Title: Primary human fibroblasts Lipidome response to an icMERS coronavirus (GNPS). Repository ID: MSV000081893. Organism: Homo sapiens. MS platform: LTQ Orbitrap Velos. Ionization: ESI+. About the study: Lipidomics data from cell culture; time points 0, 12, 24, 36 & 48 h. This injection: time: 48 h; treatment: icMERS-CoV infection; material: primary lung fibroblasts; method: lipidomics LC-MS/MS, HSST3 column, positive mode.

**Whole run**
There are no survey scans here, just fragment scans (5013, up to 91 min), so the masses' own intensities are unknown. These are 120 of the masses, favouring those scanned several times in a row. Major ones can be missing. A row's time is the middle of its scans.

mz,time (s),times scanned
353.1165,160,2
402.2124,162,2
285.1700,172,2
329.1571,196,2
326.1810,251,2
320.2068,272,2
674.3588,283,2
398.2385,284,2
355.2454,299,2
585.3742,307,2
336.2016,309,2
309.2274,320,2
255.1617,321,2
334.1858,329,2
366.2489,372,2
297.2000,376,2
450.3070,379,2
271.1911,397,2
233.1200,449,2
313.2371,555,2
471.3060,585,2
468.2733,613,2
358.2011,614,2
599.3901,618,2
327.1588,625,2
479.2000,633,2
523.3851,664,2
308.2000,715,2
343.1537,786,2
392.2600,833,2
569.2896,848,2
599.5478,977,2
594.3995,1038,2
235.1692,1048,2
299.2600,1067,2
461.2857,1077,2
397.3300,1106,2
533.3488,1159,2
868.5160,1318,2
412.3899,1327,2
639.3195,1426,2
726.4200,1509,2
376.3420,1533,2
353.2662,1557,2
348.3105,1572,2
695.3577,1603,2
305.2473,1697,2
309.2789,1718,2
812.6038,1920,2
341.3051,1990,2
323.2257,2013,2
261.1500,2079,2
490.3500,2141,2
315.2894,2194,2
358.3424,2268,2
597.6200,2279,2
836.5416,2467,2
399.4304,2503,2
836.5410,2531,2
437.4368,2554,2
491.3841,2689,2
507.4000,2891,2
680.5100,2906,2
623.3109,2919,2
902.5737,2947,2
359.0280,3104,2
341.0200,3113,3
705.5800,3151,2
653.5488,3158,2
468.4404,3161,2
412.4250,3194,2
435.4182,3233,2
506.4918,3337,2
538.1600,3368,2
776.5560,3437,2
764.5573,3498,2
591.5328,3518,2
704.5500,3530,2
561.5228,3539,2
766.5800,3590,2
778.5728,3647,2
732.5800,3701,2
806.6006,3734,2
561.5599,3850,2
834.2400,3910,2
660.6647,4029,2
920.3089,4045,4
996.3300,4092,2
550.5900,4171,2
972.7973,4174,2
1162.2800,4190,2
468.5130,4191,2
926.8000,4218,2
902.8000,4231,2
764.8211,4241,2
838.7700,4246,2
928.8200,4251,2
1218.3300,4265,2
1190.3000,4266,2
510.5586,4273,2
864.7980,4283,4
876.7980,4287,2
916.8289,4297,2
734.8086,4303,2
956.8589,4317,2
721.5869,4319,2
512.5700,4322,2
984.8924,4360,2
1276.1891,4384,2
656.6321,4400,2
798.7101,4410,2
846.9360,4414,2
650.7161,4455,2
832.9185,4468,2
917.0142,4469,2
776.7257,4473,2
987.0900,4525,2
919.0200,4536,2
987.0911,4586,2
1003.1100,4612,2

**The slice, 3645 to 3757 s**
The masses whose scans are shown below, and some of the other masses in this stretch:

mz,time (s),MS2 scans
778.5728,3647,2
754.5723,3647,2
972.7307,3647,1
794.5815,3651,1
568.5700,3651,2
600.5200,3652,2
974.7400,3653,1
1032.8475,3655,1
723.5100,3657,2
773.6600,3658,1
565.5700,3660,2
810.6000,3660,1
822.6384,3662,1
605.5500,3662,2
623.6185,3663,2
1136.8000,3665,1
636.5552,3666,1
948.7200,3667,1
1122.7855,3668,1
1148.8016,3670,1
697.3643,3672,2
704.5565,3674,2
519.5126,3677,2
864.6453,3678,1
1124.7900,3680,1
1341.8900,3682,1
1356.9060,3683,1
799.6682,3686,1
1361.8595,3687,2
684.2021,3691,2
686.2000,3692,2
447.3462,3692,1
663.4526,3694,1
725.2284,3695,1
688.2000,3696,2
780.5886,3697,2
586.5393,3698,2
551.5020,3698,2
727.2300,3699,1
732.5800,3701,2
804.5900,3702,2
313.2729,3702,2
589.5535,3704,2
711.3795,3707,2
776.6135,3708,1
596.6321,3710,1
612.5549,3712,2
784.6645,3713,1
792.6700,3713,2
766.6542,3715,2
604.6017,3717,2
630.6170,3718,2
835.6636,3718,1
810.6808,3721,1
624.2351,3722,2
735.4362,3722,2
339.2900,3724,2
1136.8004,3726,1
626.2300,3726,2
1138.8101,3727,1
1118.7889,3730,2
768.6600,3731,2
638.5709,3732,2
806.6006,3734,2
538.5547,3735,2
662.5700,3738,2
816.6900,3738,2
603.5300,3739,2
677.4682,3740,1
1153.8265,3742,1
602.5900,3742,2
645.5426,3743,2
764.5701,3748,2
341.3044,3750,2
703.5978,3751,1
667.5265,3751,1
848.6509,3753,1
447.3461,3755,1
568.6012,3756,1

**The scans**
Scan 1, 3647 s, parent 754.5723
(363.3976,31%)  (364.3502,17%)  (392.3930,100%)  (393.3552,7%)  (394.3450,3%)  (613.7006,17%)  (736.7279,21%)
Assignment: Ion formula C43H81NO7P+; adduct and structure open. This scan alone may not settle the call. Some main peaks are unassigned, so the spectrum may be mixed.

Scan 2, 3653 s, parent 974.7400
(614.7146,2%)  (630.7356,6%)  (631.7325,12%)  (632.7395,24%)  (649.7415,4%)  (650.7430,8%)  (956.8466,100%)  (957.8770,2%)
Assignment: Best ion formula, uncertain: C54H102NO13+. The selected precursor is its M+2 isotope peak.

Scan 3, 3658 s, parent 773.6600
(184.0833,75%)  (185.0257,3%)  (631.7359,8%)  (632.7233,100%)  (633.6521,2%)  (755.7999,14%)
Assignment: Best ion formula, uncertain: C44H89N2O8+. Some main peaks are unassigned, so the spectrum may be mixed.

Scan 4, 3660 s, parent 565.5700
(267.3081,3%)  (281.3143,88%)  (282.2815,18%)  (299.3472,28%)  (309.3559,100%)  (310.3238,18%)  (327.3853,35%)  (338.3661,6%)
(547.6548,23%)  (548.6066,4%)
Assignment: Ion formula C36H73N2O2+; adduct and structure open. This scan alone may not settle the call. Some main peaks are unassigned, so the spectrum may be mixed.

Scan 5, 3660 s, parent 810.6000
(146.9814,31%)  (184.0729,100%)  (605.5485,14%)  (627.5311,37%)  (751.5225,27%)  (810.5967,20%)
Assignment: Best ion formula, uncertain: C44H86NNaO8P+. This scan alone may not settle the call.
Annotated peaks:
  146.9814 C2H5NaO4P+
  751.5225 C41H77NaO8P+ (loss of C3H9N)
  810.5967 C44H86NNaO8P+ (precursor)

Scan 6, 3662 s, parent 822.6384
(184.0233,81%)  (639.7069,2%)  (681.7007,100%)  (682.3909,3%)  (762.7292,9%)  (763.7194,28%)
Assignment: Best ion formula, uncertain: C48H89NO7P+. This scan alone may not settle the call. Some main peaks are unassigned, so the spectrum may be mixed.

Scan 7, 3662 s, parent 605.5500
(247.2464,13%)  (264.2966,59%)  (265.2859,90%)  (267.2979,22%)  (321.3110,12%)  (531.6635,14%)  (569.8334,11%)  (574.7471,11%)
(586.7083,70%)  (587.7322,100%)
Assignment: Best ion formula, uncertain: C39H73O4+.

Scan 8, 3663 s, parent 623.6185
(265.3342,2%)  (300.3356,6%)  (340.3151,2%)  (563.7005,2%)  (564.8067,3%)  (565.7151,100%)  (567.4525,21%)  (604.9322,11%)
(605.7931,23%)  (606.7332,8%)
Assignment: Likely inorganic or metal-containing ion. This scan alone may not settle the call.

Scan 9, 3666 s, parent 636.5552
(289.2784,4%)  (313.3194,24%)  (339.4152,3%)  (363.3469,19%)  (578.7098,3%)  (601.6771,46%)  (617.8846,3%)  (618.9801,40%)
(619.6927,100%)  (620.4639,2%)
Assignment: Likely inorganic or metal-containing ion. This scan alone may not settle the call.

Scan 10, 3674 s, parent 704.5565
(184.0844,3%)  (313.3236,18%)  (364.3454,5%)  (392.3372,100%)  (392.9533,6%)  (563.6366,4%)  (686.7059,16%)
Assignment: Ion formula C39H79NO7P+; adduct and structure open. This scan alone may not settle the call.

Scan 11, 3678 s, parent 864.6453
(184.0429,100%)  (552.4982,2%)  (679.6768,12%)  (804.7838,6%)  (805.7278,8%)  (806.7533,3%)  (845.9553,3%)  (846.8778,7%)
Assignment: Best ion formula, uncertain: C50H91NO8P+.
Annotated peaks:
  679.6768 C48H87O+

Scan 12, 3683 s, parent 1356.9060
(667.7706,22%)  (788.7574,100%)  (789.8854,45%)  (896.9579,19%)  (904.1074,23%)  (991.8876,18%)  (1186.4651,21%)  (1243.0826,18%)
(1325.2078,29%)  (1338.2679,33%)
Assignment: Best ion formula, uncertain: C68H130N3O23+. This ion alone may not settle the call. Some main peaks are unassigned, so the spectrum may be mixed.

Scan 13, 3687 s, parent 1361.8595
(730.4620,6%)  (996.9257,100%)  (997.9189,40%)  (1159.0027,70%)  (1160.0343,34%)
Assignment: Tentatively CCCCCCCCCCCCCC=CC(O)C(COC1OC(CO)C(OC2OC(CO)C(OC3OC(CO)C(O)C(O)C3NC(C)=O)C(OC3OC(CO)C(O)C(O)C3O)C2O)C(O)C1O)NC(=O)CCCCCCCCCCCCCCCCCCCCCCC or a related isomer (C68H126N2O23, [M+Na]+). This scan alone may not settle the call.

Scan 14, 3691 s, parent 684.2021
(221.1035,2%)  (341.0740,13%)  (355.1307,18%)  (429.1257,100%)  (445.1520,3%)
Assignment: Likely siloxane background ion. This scan alone may not settle the call.

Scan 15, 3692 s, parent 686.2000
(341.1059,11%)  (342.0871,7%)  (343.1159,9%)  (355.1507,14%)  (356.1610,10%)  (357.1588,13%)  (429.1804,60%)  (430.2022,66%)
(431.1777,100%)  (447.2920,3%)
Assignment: Likely siloxane background ion. This scan alone may not settle the call.

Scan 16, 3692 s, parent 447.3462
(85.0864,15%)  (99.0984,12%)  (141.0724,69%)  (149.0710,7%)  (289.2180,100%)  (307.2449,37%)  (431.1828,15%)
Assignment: Best ion formula, uncertain: C28H47O4+.

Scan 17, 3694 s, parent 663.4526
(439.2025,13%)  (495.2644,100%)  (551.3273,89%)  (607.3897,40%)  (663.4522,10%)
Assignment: Likely Tris(2,4-di-tert-butylphenyl)phosphate, CC(C)(C)c1ccc(OP(=O)(Oc2ccc(C(C)(C)C)cc2C(C)(C)C)Oc2ccc(C(C)(C)C)cc2C(C)(C)C)c(C(C)(C)C)c1 or a close isomer (C42H63O4P, [M+H]+). Likely class: Organic phosphoric acids and derivatives.
Annotated peaks:
  439.2025 C26H32O4P+
  495.2644 C30H40O4P+
  551.3273 C34H48O4P+
  607.3897 C38H56O4P+ (loss of C4H8)
  663.4522 C42H64O4P+ (precursor)
Chance of each structure for C42H63O4P [M+H]+:
  Tris(2,4-di-tert-butylphenyl)phosphate, CC(C)(C)c1ccc(OP(=O)(Oc2ccc(C(C)(C)C)cc2C(C)(C)C)Oc2ccc(C(C)(C)C)cc2C(C)(C)C)c(C(C)(C)C)c1 (40%)
  tris(3,5-ditert-butylphenyl) phosphate, CC(C)(C)c1cc(OP(=O)(Oc2cc(C(C)(C)C)cc(C(C)(C)C)c2)Oc2cc(C(C)(C)C)cc(C(C)(C)C)c2)cc(C(C)(C)C)c1 (4%)
  not listed (56%)

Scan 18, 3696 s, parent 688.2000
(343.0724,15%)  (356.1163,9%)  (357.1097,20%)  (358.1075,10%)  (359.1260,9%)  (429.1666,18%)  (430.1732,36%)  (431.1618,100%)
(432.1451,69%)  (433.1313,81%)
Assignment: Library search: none. Candidate ion formulas, none certain: C36H34NO13+, score 0.17.

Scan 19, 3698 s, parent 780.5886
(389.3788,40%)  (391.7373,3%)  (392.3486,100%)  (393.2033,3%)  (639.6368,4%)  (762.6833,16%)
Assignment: Ion formula C45H83NO7P+; adduct and structure open. Likely class: Glycerophospholipids. This scan alone may not settle the call.
Annotated peaks:
  389.3788 C27H49O+
  392.3486 C25H46NO2+

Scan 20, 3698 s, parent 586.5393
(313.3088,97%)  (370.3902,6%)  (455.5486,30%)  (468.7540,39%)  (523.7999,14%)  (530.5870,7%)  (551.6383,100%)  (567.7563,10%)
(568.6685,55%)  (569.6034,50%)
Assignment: Best ion formula, uncertain: C35H72NO5+. Some main peaks are unassigned, so the spectrum may be mixed.

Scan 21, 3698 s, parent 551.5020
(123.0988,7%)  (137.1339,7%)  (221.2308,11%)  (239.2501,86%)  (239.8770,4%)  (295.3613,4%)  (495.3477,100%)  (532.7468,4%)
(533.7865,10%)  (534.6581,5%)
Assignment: Ion formula C35H67O4+; adduct and structure open. This scan alone may not settle the call.

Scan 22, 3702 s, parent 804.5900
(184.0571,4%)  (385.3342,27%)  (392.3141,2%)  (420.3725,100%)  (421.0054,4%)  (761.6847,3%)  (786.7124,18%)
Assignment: Ion formula C47H83NO7P+; adduct and structure open. Likely class: Glycerophospholipids. This scan alone may not settle the call.

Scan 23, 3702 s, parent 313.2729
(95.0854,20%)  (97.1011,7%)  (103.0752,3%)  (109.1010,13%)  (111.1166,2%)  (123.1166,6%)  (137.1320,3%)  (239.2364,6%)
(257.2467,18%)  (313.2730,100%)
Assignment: Likely the lipid MG 16:0 (C19H38O4, [M+H-H2O]+).
Annotated peaks:
  95.0854 C7H11+
  97.1011 C7H13+
  103.0752 C5H11O2+
  109.1010 C8H13+
  111.1166 C8H15+
  123.1166 C9H15+
  137.1320 C10H17+
  239.2364 C16H31O+ (loss of C3H6O2)
  257.2467 C16H33O2+ (loss of C3H4O)
  313.2730 C19H37O3+ (precursor)

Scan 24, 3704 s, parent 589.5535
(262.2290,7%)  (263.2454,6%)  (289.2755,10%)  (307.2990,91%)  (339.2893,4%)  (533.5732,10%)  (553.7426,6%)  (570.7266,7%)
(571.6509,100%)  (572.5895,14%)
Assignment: Ion formula C39H73O3+; adduct and structure open. This scan alone may not settle the call.

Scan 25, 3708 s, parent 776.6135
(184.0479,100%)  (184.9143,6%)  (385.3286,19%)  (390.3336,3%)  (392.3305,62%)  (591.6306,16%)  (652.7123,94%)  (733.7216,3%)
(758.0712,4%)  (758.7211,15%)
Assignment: Likely the lipid PC 35:0 (C43H86NO8P, [M+H]+). This scan alone may not settle the call.
Annotated peaks:
  385.3286 C23H45O4+

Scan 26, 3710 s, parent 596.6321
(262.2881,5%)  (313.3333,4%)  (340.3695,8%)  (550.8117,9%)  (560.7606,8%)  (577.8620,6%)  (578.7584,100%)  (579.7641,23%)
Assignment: Best ion formula, uncertain: C39H82NO2+. This scan alone may not settle the call.

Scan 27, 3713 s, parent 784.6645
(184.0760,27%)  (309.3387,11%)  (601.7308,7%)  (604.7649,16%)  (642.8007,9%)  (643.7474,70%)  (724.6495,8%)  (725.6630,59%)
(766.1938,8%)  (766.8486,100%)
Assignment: Best ion formula, uncertain: C46H90NO8+. Some main peaks are unassigned, so the spectrum may be mixed.

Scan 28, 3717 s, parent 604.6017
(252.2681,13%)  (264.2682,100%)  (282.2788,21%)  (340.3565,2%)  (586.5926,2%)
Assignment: Fragments are those of a ceramide. Mass fits Cer 18:1;O2/22:0, C40H79NO3, as [M+H-H2O]+.
Annotated peaks:
  252.2681 C17H34N+
  264.2682 C18H34N+
  282.2788 C18H36NO+

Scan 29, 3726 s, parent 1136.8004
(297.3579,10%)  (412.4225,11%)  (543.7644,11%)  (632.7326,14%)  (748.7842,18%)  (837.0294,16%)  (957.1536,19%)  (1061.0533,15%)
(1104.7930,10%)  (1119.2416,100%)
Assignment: Best ion formula, uncertain: C60H114NO18+. This ion alone may not settle the call. Some main peaks are unassigned, so the spectrum may be mixed.

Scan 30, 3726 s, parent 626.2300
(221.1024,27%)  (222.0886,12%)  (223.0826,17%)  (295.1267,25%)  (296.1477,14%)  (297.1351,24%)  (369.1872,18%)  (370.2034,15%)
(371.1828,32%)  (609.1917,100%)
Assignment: Likely siloxane background ion. This scan alone may not settle the call.

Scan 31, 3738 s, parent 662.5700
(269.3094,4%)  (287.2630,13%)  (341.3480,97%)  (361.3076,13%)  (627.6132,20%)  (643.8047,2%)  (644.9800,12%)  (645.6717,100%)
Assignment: Ion formula C41H76NO5+; adduct and structure open. This scan alone may not settle the call. Some main peaks are unassigned, so the spectrum may be mixed.

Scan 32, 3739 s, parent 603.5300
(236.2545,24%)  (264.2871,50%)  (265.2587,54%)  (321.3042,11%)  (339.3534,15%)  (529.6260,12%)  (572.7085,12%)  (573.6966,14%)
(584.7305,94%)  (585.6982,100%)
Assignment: Ion formula C39H71O4+; adduct and structure open. This scan alone may not settle the call. Some main peaks are unassigned, so the spectrum may be mixed.

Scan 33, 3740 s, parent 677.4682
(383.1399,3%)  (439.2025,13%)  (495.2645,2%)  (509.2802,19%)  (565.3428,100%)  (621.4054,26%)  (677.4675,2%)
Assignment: Best ion formula, uncertain: C43H66O4P+.
Annotated peaks:
  439.2025 C26H32O4P+
  509.2802 C31H42O4P+
  565.3428 C35H50O4P+
  621.4054 C39H58O4P+ (loss of C4H8)
  677.4675 C43H66O4P+ (precursor)

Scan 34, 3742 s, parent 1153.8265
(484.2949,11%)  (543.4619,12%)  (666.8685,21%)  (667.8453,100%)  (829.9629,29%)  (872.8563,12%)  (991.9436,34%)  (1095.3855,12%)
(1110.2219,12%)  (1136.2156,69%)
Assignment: Best ion formula, uncertain: C60H117N2O18+. This ion alone may not settle the call.

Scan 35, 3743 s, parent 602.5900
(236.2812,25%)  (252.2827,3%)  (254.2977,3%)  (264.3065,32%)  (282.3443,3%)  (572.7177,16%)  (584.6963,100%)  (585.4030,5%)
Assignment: Ion formula C40H76NO2+; adduct and structure open. This scan alone may not settle the call. Some main peaks are unassigned, so the spectrum may be mixed.

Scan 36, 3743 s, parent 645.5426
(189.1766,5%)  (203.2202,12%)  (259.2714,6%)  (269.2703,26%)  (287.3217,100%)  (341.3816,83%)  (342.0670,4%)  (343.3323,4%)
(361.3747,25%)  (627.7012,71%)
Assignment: Ion formula C41H73O5+; adduct and structure open. This scan alone may not settle the call. Some main peaks are unassigned, so the spectrum may be mixed.

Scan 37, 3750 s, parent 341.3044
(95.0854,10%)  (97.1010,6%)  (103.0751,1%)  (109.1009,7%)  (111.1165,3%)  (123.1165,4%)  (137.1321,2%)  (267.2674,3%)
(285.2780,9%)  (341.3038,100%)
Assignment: Likely formula C21H40O3 ([M+H]+, ion C21H41O3+).
Annotated peaks:
  95.0854 C7H11+
  97.1010 C7H13+
  103.0751 C5H11O2+
  109.1009 C8H13+
  111.1165 C8H15+
  123.1165 C9H15+
  137.1321 C10H17+
  267.2674 C18H35O+ (loss of C3H6O2)
  285.2780 C18H37O2+ (loss of C3H4O)
  341.3038 C21H41O3+ (precursor)

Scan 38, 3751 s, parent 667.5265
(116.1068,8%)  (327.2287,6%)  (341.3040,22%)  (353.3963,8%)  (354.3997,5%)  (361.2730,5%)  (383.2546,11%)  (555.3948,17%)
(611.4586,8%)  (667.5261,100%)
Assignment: Likely formula C41H72O5 ([M+Na]+, ion C41H72NaO5+). Likely class: Glycerolipids.
Annotated peaks:
  341.3040 C21H41O3+
  383.2546 C23H36NaO3+
  611.4586 C37H64NaO5+ (loss of C4H8)
  667.5261 C41H72NaO5+ (precursor)

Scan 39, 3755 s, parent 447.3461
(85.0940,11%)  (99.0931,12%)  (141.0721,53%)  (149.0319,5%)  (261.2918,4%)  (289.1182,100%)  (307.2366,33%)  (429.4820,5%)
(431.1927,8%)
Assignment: Best ion formula, uncertain: C28H47O4+. Some main peaks are unassigned, so the spectrum may be mixed.

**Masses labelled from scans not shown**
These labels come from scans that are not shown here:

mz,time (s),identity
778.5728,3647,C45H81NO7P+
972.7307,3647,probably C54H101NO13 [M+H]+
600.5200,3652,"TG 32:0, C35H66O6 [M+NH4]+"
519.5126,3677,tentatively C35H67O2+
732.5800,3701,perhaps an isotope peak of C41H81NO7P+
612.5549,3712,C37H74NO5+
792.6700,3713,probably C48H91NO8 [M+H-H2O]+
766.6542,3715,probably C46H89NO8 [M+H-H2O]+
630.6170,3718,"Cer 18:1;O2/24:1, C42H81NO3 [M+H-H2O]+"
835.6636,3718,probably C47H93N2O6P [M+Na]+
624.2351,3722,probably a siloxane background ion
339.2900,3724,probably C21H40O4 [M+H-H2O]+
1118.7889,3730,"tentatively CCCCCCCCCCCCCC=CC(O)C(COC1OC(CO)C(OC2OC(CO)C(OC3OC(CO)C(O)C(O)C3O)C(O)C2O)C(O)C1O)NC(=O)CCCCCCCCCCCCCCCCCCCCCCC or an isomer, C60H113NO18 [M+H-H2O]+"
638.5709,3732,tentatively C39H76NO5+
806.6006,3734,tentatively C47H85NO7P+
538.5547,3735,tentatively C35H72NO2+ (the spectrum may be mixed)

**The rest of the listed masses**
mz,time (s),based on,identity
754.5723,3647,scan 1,probably C43H81NO7P+ (the spectrum may be mixed)
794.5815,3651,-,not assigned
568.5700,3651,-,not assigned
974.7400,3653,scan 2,perhaps an isotope peak of C54H102NO13+
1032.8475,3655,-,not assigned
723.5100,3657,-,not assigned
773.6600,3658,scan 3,tentatively C44H89N2O8+ (the spectrum may be mixed)
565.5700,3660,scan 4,probably C36H73N2O2+ (the spectrum may be mixed)
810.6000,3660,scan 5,tentatively C44H86NNaO8P+
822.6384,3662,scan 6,tentatively C48H89NO7P+ (the spectrum may be mixed)
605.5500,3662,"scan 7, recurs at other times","tentatively C39H73O4+ (perhaps background, or a peak's tail)"
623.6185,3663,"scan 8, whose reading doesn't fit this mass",not assigned
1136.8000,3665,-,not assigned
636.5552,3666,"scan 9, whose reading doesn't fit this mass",not assigned
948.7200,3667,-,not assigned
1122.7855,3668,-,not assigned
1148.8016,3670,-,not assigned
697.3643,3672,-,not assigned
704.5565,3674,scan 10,probably C39H79NO7P+
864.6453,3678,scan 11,tentatively C50H91NO8P+
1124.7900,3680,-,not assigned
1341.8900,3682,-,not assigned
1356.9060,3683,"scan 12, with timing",probably [M+NH4]+ of the molecule that gives 1361.8595 (C68H126N2O23)
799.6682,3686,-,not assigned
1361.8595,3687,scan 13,"tentatively CCCCCCCCCCCCCC=CC(O)C(COC1OC(CO)C(OC2OC(CO)C(OC3OC(CO)C(O)C(O)C3NC(C)=O)C(OC3OC(CO)C(O)C(O)C3O)C2O)C(O)C1O)NC(=O)CCCCCCCCCCCCCCCCCCCCCCC or an isomer, C68H126N2O23 [M+Na]+"
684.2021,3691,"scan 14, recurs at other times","probably a siloxane background ion (perhaps background, or a peak's tail)"
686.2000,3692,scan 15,probably a siloxane background ion
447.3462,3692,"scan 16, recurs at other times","tentatively C28H47O4+ (perhaps background, or a peak's tail)"
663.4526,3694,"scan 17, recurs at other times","likely Tris(2,4-di-tert-butylphenyl)phosphate or an isomer, C42H63O4P [M+H]+, usually a lab contaminant (perhaps background, or a peak's tail)"
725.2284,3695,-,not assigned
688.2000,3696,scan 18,not assigned
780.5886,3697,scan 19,probably C45H83NO7P+
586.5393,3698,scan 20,tentatively C35H72NO5+ (the spectrum may be mixed)
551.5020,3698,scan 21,probably C35H67O4+
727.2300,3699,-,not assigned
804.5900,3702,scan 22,probably C47H83NO7P+
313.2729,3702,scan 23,"likely MG 16:0, C19H38O4 [M+H-H2O]+"
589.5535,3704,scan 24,probably C39H73O3+
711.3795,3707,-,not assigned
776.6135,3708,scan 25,"likely PC 35:0, C43H86NO8P [M+H]+"
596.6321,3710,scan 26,tentatively C39H82NO2+
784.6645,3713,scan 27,tentatively C46H90NO8+ (the spectrum may be mixed)
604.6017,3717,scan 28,"Cer 18:1;O2/22:0, C40H79NO3 [M+H-H2O]+"
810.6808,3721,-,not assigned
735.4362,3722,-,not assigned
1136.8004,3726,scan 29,tentatively C60H114NO18+ (the spectrum may be mixed)
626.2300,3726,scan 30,probably a siloxane background ion
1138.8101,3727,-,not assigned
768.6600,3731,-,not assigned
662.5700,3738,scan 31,probably C41H76NO5+ (the spectrum may be mixed)
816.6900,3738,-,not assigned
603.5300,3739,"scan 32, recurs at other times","probably C39H71O4+ (the spectrum may be mixed) (perhaps background, or a peak's tail)"
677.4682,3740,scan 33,tentatively C43H66O4P+
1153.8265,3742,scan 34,tentatively C60H117N2O18+
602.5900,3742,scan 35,probably C40H76NO2+ (the spectrum may be mixed)
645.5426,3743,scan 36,probably C41H73O5+ (the spectrum may be mixed)
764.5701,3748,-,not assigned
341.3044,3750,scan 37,probably C21H40O3 [M+H]+
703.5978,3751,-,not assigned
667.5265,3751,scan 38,probably C41H72O5 [M+Na]+
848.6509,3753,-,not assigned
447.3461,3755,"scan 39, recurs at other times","tentatively C28H47O4+ (the spectrum may be mixed) (perhaps background, or a peak's tail)"
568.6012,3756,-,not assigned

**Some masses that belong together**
- At 3687 s, 2 masses probably come from one molecule, tentatively CCCCCCCCCCCCCC=CC(O)C(COC1OC(CO)C(OC2OC(CO)C(OC3OC(CO)C(O)C(O)C3NC(C)=O)C(OC3OC(CO)C(O)C(O)C3O)C2O)C(O)C1O)NC(=O)CCCCCCCCCCCCCCCCCCCCCCC or an isomer (C68H126N2O23): 1361.8595 [M+Na]+ and 1356.9060 [M+NH4]+.